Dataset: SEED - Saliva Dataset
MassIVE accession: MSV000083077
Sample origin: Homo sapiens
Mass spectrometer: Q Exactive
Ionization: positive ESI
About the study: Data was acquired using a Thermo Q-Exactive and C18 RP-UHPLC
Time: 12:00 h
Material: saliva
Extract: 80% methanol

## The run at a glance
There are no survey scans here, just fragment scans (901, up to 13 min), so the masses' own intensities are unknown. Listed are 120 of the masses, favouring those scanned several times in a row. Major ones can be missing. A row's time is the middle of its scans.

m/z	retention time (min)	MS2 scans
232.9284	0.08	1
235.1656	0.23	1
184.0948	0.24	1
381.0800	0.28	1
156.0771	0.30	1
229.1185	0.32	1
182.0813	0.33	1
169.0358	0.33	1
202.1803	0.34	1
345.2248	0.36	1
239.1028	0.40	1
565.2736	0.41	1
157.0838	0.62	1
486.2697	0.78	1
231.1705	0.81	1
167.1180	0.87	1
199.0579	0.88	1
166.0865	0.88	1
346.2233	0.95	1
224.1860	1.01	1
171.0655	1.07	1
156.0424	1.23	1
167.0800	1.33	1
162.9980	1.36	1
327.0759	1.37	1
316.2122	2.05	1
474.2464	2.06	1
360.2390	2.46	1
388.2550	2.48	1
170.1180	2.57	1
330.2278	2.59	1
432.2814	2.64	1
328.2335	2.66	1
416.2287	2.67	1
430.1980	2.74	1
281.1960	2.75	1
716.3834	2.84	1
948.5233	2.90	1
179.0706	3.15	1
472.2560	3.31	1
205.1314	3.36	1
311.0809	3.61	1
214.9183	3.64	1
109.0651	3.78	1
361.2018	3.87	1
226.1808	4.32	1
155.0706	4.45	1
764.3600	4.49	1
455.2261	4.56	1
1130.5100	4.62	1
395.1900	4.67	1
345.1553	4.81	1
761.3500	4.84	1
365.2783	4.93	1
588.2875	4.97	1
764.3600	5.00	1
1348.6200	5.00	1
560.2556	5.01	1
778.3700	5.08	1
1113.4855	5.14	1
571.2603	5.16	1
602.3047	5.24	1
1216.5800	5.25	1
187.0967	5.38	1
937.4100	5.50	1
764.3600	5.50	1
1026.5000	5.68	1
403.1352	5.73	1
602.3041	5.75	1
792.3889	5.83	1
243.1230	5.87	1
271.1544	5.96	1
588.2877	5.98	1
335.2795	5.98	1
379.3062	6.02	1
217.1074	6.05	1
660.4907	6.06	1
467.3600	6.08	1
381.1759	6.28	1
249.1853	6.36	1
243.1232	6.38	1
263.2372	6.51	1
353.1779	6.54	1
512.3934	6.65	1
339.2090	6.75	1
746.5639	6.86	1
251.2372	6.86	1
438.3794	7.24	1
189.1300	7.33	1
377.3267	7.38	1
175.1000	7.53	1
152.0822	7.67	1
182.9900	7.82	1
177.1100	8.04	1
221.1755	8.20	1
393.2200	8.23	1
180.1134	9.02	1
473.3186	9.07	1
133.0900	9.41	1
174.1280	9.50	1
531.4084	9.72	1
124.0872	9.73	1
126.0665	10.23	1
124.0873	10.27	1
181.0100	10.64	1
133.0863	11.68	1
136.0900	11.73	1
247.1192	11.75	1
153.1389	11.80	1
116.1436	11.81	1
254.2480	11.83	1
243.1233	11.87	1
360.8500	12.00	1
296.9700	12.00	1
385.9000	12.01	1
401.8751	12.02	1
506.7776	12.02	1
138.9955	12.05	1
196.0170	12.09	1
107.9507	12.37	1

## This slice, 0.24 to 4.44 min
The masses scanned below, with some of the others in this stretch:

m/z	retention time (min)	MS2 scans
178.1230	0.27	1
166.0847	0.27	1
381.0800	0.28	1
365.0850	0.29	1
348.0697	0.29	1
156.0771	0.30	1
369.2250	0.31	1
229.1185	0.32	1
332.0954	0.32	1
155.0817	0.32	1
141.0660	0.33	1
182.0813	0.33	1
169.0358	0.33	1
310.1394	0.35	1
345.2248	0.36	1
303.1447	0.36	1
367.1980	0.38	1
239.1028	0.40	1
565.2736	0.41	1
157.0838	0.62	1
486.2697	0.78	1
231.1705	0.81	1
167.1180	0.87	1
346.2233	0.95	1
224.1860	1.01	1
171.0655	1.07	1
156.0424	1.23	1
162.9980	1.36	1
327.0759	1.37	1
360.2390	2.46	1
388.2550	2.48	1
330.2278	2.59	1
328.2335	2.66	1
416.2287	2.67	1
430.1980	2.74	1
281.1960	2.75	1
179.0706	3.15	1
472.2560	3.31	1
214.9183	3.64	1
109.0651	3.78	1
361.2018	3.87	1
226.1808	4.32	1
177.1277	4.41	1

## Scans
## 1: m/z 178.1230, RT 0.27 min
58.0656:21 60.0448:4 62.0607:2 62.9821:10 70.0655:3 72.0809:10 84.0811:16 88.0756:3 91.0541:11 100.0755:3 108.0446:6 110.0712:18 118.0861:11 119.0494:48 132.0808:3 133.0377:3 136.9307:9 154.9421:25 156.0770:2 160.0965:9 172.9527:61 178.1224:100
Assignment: The ion is C11H16NO+. This scan alone may not settle the call.

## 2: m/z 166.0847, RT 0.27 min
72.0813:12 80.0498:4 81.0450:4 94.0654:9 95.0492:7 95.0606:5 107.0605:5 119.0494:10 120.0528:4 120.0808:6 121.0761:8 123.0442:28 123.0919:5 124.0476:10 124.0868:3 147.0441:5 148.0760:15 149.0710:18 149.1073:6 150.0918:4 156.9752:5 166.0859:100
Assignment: The ion is C9H12NO2+.

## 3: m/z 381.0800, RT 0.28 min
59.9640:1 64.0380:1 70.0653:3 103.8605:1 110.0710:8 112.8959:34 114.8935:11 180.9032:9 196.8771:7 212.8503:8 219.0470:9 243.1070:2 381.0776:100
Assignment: Reads as inorganic or metal-containing ion. (p = 0.80)

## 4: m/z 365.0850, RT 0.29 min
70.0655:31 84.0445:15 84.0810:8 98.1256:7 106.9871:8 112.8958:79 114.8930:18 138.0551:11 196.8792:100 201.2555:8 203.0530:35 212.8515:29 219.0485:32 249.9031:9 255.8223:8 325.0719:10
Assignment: Low-mass fragments fit 138.0551 C7H8NO2+, 84.0810 C5H10N+, 84.0445 C4H6NO+, 70.0655 C4H8N+.

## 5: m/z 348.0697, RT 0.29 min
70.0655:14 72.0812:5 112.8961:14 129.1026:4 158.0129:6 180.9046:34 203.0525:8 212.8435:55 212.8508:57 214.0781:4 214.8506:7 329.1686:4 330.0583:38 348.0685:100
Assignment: Neutral losses: H2O to 330.0583. Low-mass fragments fit 129.1026 C6H13N2O+, 72.0812 C4H10N+, 70.0655 C4H8N+.

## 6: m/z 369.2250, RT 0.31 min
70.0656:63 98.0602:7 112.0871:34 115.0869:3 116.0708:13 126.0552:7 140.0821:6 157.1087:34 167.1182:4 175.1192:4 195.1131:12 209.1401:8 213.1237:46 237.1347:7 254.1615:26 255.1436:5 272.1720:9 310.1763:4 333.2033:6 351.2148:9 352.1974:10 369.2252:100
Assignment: [M+H]+ of C16H28N6O4; probably H-arg-pro-pro-oh sulfate salt, NC(N)=NCCCC(N)C(=O)N1CCCC1C(=O)N1CCCC1C(=O)O or a near isomer. (p = 0.76). Class: Polypeptides.
Peak assignments:
- 369.2252: C16H29N6O4+ precursor
- 352.1974: C16H26N5O4+ (NH3 lost)
- 351.2148: C16H27N6O3+ (H2O lost)
- 333.2033: C16H25N6O2+ (2 H2O lost)
- 310.1763: C15H24N3O4+ (CH5N3 lost)
- 272.1720: C11H22N5O3+ (C5H7NO lost)
- 254.1615: C11H20N5O2+
- 237.1347: C11H17N4O2+
- 213.1237: C10H17N2O3+
- 209.1401: C10H17N4O+
- 195.1131: C10H15N2O2+
- 175.1192: C6H15N4O2+
- 167.1182: C9H15N2O+
- 157.1087: C6H13N4O+
- 140.0821: C6H10N3O+
- 126.0552: C6H8NO2+
- 116.0708: C5H10NO2+
- 115.0869: C5H11N2O+
- 112.0871: C5H10N3+
- 98.0602: C5H8NO+
- 70.0656: C4H8N+

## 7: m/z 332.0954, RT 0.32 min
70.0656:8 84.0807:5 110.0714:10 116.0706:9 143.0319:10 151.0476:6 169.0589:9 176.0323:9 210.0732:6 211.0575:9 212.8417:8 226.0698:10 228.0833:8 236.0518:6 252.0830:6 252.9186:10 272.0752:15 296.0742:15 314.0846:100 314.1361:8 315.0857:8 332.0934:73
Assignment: [M+Na]+ of C11H19NO9. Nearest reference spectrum N-acetylneuraminate, CC(=O)NC1C(O)CC(O)(C(=O)O)OC1C(O)C(O)CO; the fit is partial, so an isomer is as likely. Compound class: Organooxygen compounds.
Peak assignments:
- 332.0934: C11H19NNaO9+ precursor
- 314.0846: C11H17NNaO8+ (H2O lost)
- 272.0752: C9H15NNaO7+ (C2H4O2 lost)
- 226.0698: C8H13NNaO5+
- 211.0575: C8H12NaO5+
- 210.0732: C8H13NNaO4+
- 143.0319: C4H8NaO4+

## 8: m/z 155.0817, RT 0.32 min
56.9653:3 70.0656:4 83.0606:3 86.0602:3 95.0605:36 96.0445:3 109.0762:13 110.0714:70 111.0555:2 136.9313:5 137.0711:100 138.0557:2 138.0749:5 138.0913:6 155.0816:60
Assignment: C7H11N2O2+; most likely C7H10N2O2 as [M+H]+. No structure assigned. (p = 0.98).
Peak assignments:
- 155.0816: C7H11N2O2+ precursor
- 137.0711: C7H9N2O+ (H2O lost)
- 109.0762: C6H9N2+ (CH2O2 lost)
- 95.0605: C5H7N2+ (C2H4O2 lost)
- 70.0656: C4H8N+ (C3H3NO2 lost)
Chance of each structure for C7H10N2O2 [M+H]+:
- 3-(1-methylimidazol-4-yl)propanoic acid, Cn1cnc(CCC(=O)O)c1 (0.13)
- something else (0.87)

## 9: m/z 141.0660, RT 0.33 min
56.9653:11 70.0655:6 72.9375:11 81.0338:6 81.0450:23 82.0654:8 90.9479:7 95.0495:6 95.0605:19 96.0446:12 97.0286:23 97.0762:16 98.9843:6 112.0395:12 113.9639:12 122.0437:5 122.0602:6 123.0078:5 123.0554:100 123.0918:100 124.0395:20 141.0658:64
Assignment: [M+H]+ of C6H8N2O2; best candidate, uncertain: imidazole propionate, O=C(O)CCc1c[nH]cn1. (p = 0.67).
Peak assignments:
- 141.0658: C6H9N2O2+ precursor
- 124.0395: C6H6NO2+ (NH3 lost)
- 123.0554: C6H7N2O+ (H2O lost)
- 112.0395: C5H6NO2+ (CH3N lost)
- 97.0762: C5H9N2+ (CO2 lost)
- 97.0286: C5H5O2+ (CH4N2 lost)
- 96.0446: C5H6NO+ (CH3NO lost)
- 95.0605: C5H7N2+ (CH2O2 lost)
- 82.0654: C5H8N+ (CHNO2 lost)
- 81.0450: C4H5N2+ (C2H4O2 lost)
- 81.0338: C5H5O+ (CH4N2O lost)
- 70.0655: C4H8N+ (C2HNO2 lost)
Chance of each structure for C6H8N2O2 [M+H]+:
- imidazole propionate, O=C(O)CCc1c[nH]cn1 (0.67)
- 2-(2-methylimidazol-2-yl)acetic acid, CC1(CC(=O)O)N=CC=N1 (0.16)
- 2-(1,2-dihydropyrazin-2-yl)acetic acid, O=C(O)CC1C=NC=CN1 (0.08)
- 2-(1,2-dihydropyrimidin-2-yl)acetic acid, O=C(O)CC1N=CC=CN1 (0.05)
- something else (0.04)

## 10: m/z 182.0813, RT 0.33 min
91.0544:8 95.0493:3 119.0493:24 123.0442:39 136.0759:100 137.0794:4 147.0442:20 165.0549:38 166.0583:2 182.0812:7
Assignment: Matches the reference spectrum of Tyrosine. Formula C9H11NO3, ion [M+H]+, structure NC(Cc1ccc(O)cc1)C(=O)O.
Peak assignments:
- 182.0812: C9H12NO3+ precursor
- 165.0549: C9H9O3+ (NH3 lost)
- 147.0442: C9H7O2+ (H2O + NH3 lost)
- 136.0759: C8H10NO+ (CH2O2 lost)
- 123.0442: C7H7O2+ (C2H5NO lost)
- 119.0493: C8H7O+ (CH5NO2 lost)
- 95.0493: C6H7O+ (C3H5NO2 lost)
- 91.0544: C7H7+ (C2H5NO3 lost)

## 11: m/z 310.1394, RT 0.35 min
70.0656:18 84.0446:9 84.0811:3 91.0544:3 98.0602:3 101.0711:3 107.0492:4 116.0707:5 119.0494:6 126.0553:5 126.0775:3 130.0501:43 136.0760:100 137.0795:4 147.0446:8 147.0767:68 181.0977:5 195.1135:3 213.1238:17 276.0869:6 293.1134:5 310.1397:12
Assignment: [M+H]+ of C14H19N3O5; probably tyrosylglutamine, NC(=O)CCC(NC(=O)C(N)Cc1ccc(O)cc1)C(=O)O or a near isomer. (p = 0.73). Class: Carboxylic acids and derivatives.
Peak assignments:
- 310.1397: C14H20N3O5+ precursor
- 293.1134: C14H17N2O5+ (NH3 lost)
- 213.1238: C10H17N2O3+ (C4H3NO2 lost)
- 181.0977: C9H13N2O2+
- 147.0767: C5H11N2O3+
- 147.0446: C9H7O2+
- 136.0760: C8H10NO+
- 130.0501: C5H8NO3+
- 126.0553: C6H8NO2+
- 119.0494: C8H7O+
- 116.0707: C5H10NO2+
- 84.0446: C4H6NO+
- 70.0656: C4H8N+

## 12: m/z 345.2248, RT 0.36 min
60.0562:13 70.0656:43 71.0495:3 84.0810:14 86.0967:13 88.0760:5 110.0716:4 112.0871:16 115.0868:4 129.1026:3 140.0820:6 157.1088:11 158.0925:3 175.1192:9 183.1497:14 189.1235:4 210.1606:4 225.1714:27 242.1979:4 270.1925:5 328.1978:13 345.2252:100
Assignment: Tentatively Arg-Leu-Gly, CC(C)CC(NC(=O)C(N)CCCN=C(N)N)C(=O)NCC(=O)O or a related isomer (C14H28N6O4, [M+H]+). (p = 0.51). Class: Polypeptides.
Peak assignments:
- 345.2252: C14H29N6O4+ precursor
- 328.1978: C14H26N5O4+ (NH3 lost)
- 270.1925: C12H24N5O2+ (C2H5NO2 lost)
- 242.1979: C11H24N5O+
- 225.1714: C11H21N4O+
- 210.1606: C11H20N3O+
- 189.1235: C8H17N2O3+
- 183.1497: C10H19N2O+
- 175.1192: C6H15N4O2+
- 158.0925: C6H12N3O2+
- 157.1088: C6H13N4O+
- 140.0820: C6H10N3O+
- 129.1026: C6H13N2O+
- 115.0868: C5H11N2O+
- 112.0871: C5H10N3+
- 110.0716: C5H8N3+
- 88.0760: C4H10NO+
- 86.0967: C5H12N+
- 84.0810: C5H10N+
- 71.0495: C4H7O+
- 70.0656: C4H8N+
Chance of each structure for C14H28N6O4 [M+H]+:
- Arg-Leu-Gly, CC(C)CC(NC(=O)C(N)CCCN=C(N)N)C(=O)NCC(=O)O (0.19)
- Arg-Ile-Gly, CCC(C)C(NC(=O)C(N)CCCN=C(N)N)C(=O)NCC(=O)O (0.08)
- something else (0.73)

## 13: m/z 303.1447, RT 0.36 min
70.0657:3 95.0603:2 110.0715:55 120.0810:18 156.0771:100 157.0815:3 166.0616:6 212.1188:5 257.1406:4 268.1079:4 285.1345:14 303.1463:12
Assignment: Tentatively Phe-his, NC(Cc1ccccc1)C(=O)NC(Cc1cnc[nH]1)C(=O)O or a related isomer (C15H18N4O3, [M+H]+). (p = 0.69). Class: Carboxylic acids and derivatives.
Peak assignments:
- 303.1463: C15H19N4O3+ precursor
- 285.1345: C15H17N4O2+ (H2O lost)
- 257.1406: C14H17N4O+ (CH2O2 lost)
- 212.1188: C13H14N3+ (C2H5NO3 lost)
- 166.0616: C7H8N3O2+
- 156.0771: C6H10N3O2+
- 120.0810: C8H10N+
- 110.0715: C5H8N3+

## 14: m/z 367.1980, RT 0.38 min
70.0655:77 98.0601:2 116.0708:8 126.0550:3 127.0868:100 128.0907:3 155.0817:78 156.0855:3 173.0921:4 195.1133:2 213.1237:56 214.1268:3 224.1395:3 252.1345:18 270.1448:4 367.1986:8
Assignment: Tentatively NCC(=O)N1CCCC1C(=O)N1CCCC1C(=O)N1CCCC1C(=O)O or a related isomer (C17H26N4O5, [M+H]+). (p = 0.65).
Peak assignments:
- 367.1986: C17H27N4O5+ precursor
- 252.1345: C12H18N3O3+
- 213.1237: C10H17N2O3+
- 155.0817: C7H11N2O2+
- 127.0868: C6H11N2O+
- 116.0708: C5H10NO2+
- 70.0655: C4H8N+

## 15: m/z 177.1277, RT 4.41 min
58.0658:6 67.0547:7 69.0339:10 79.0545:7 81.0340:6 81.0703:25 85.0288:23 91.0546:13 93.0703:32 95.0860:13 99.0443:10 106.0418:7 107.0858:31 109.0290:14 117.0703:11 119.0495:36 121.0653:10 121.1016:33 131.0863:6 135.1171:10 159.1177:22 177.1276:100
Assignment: The ion is C12H17O+. (p = 1.00).
Peak assignments:
- 177.1276: C12H17O+ precursor
- 159.1177: C12H15+ (H2O lost)
- 135.1171: C10H15+ (C2H2O lost)
- 131.0863: C10H11+ (C2H6O lost)
- 121.1016: C9H13+ (C3H4O lost)
- 121.0653: C8H9O+ (C4H8 lost)
- 119.0495: C8H7O+ (C4H10 lost)
- 117.0703: C9H9+ (C3H8O lost)
- 107.0858: C8H11+ (C4H6O lost)
- 106.0418: C7H6O+•
- 95.0860: C7H11+ (C5H6O lost)
- 93.0703: C7H9+ (C5H8O lost)
- 91.0546: C7H7+ (C5H10O lost)
- 81.0703: C6H9+ (C6H8O lost)
- 81.0340: C5H5O+ (C7H12 lost)
- 79.0545: C6H7+ (C6H10O lost)
- 69.0339: C4H5O+
- 67.0547: C5H7+

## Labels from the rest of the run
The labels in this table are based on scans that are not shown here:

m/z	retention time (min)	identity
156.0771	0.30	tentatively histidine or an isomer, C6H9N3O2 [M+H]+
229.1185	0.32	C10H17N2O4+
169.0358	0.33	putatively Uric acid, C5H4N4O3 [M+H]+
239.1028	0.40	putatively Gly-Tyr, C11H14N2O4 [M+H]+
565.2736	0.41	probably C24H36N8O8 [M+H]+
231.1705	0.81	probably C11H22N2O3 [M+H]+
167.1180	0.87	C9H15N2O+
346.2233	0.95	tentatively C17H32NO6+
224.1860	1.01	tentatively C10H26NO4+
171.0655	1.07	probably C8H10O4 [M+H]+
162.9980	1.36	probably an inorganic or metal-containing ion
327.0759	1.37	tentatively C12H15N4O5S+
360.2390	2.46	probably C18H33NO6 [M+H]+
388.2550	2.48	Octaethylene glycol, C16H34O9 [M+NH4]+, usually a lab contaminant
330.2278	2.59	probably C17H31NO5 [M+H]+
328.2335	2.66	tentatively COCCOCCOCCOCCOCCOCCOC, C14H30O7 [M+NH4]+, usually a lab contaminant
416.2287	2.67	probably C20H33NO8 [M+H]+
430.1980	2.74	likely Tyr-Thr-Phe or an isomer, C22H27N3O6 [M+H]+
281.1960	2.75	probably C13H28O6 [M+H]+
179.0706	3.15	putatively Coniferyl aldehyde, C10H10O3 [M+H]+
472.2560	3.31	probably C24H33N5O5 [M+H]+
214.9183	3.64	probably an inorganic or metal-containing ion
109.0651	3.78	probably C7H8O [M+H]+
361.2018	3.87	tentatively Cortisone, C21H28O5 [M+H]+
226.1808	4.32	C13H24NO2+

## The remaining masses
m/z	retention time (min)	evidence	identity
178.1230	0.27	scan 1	probably C11H16NO+
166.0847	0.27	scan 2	probably C9H12NO2+
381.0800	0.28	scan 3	probably an inorganic or metal-containing ion
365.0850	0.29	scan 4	unlabelled
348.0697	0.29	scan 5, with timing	probably [M+K]+ of the molecule that gives 332.0954 (tentatively N-acetylneuraminate or an isomer)
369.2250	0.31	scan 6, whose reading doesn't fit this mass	unlabelled
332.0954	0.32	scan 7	tentatively N-acetylneuraminate or an isomer, C11H19NO9 [M+Na]+
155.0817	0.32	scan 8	probably C7H10N2O2 [M+H]+
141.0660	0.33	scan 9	tentatively imidazole propionate, C6H8N2O2 [M+H]+
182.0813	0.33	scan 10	putatively Tyrosine, C9H11NO3 [M+H]+
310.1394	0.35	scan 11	likely tyrosylglutamine or an isomer, C14H19N3O5 [M+H]+
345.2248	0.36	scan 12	tentatively Arg-Leu-Gly or an isomer, C14H28N6O4 [M+H]+
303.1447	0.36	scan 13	tentatively Phe-his or an isomer, C15H18N4O3 [M+H]+
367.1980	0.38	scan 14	tentatively NCC(=O)N1CCCC1C(=O)N1CCCC1C(=O)N1CCCC1C(=O)O or an isomer, C17H26N4O5 [M+H]+
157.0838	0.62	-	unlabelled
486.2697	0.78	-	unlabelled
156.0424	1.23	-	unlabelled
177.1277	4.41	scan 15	C12H17O+

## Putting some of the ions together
- At 0.32 min, 2 masses probably come from one molecule, tentatively N-acetylneuraminate or an isomer (C11H19NO9): 332.0954 [M+Na]+ and 348.0697 [M+K]+.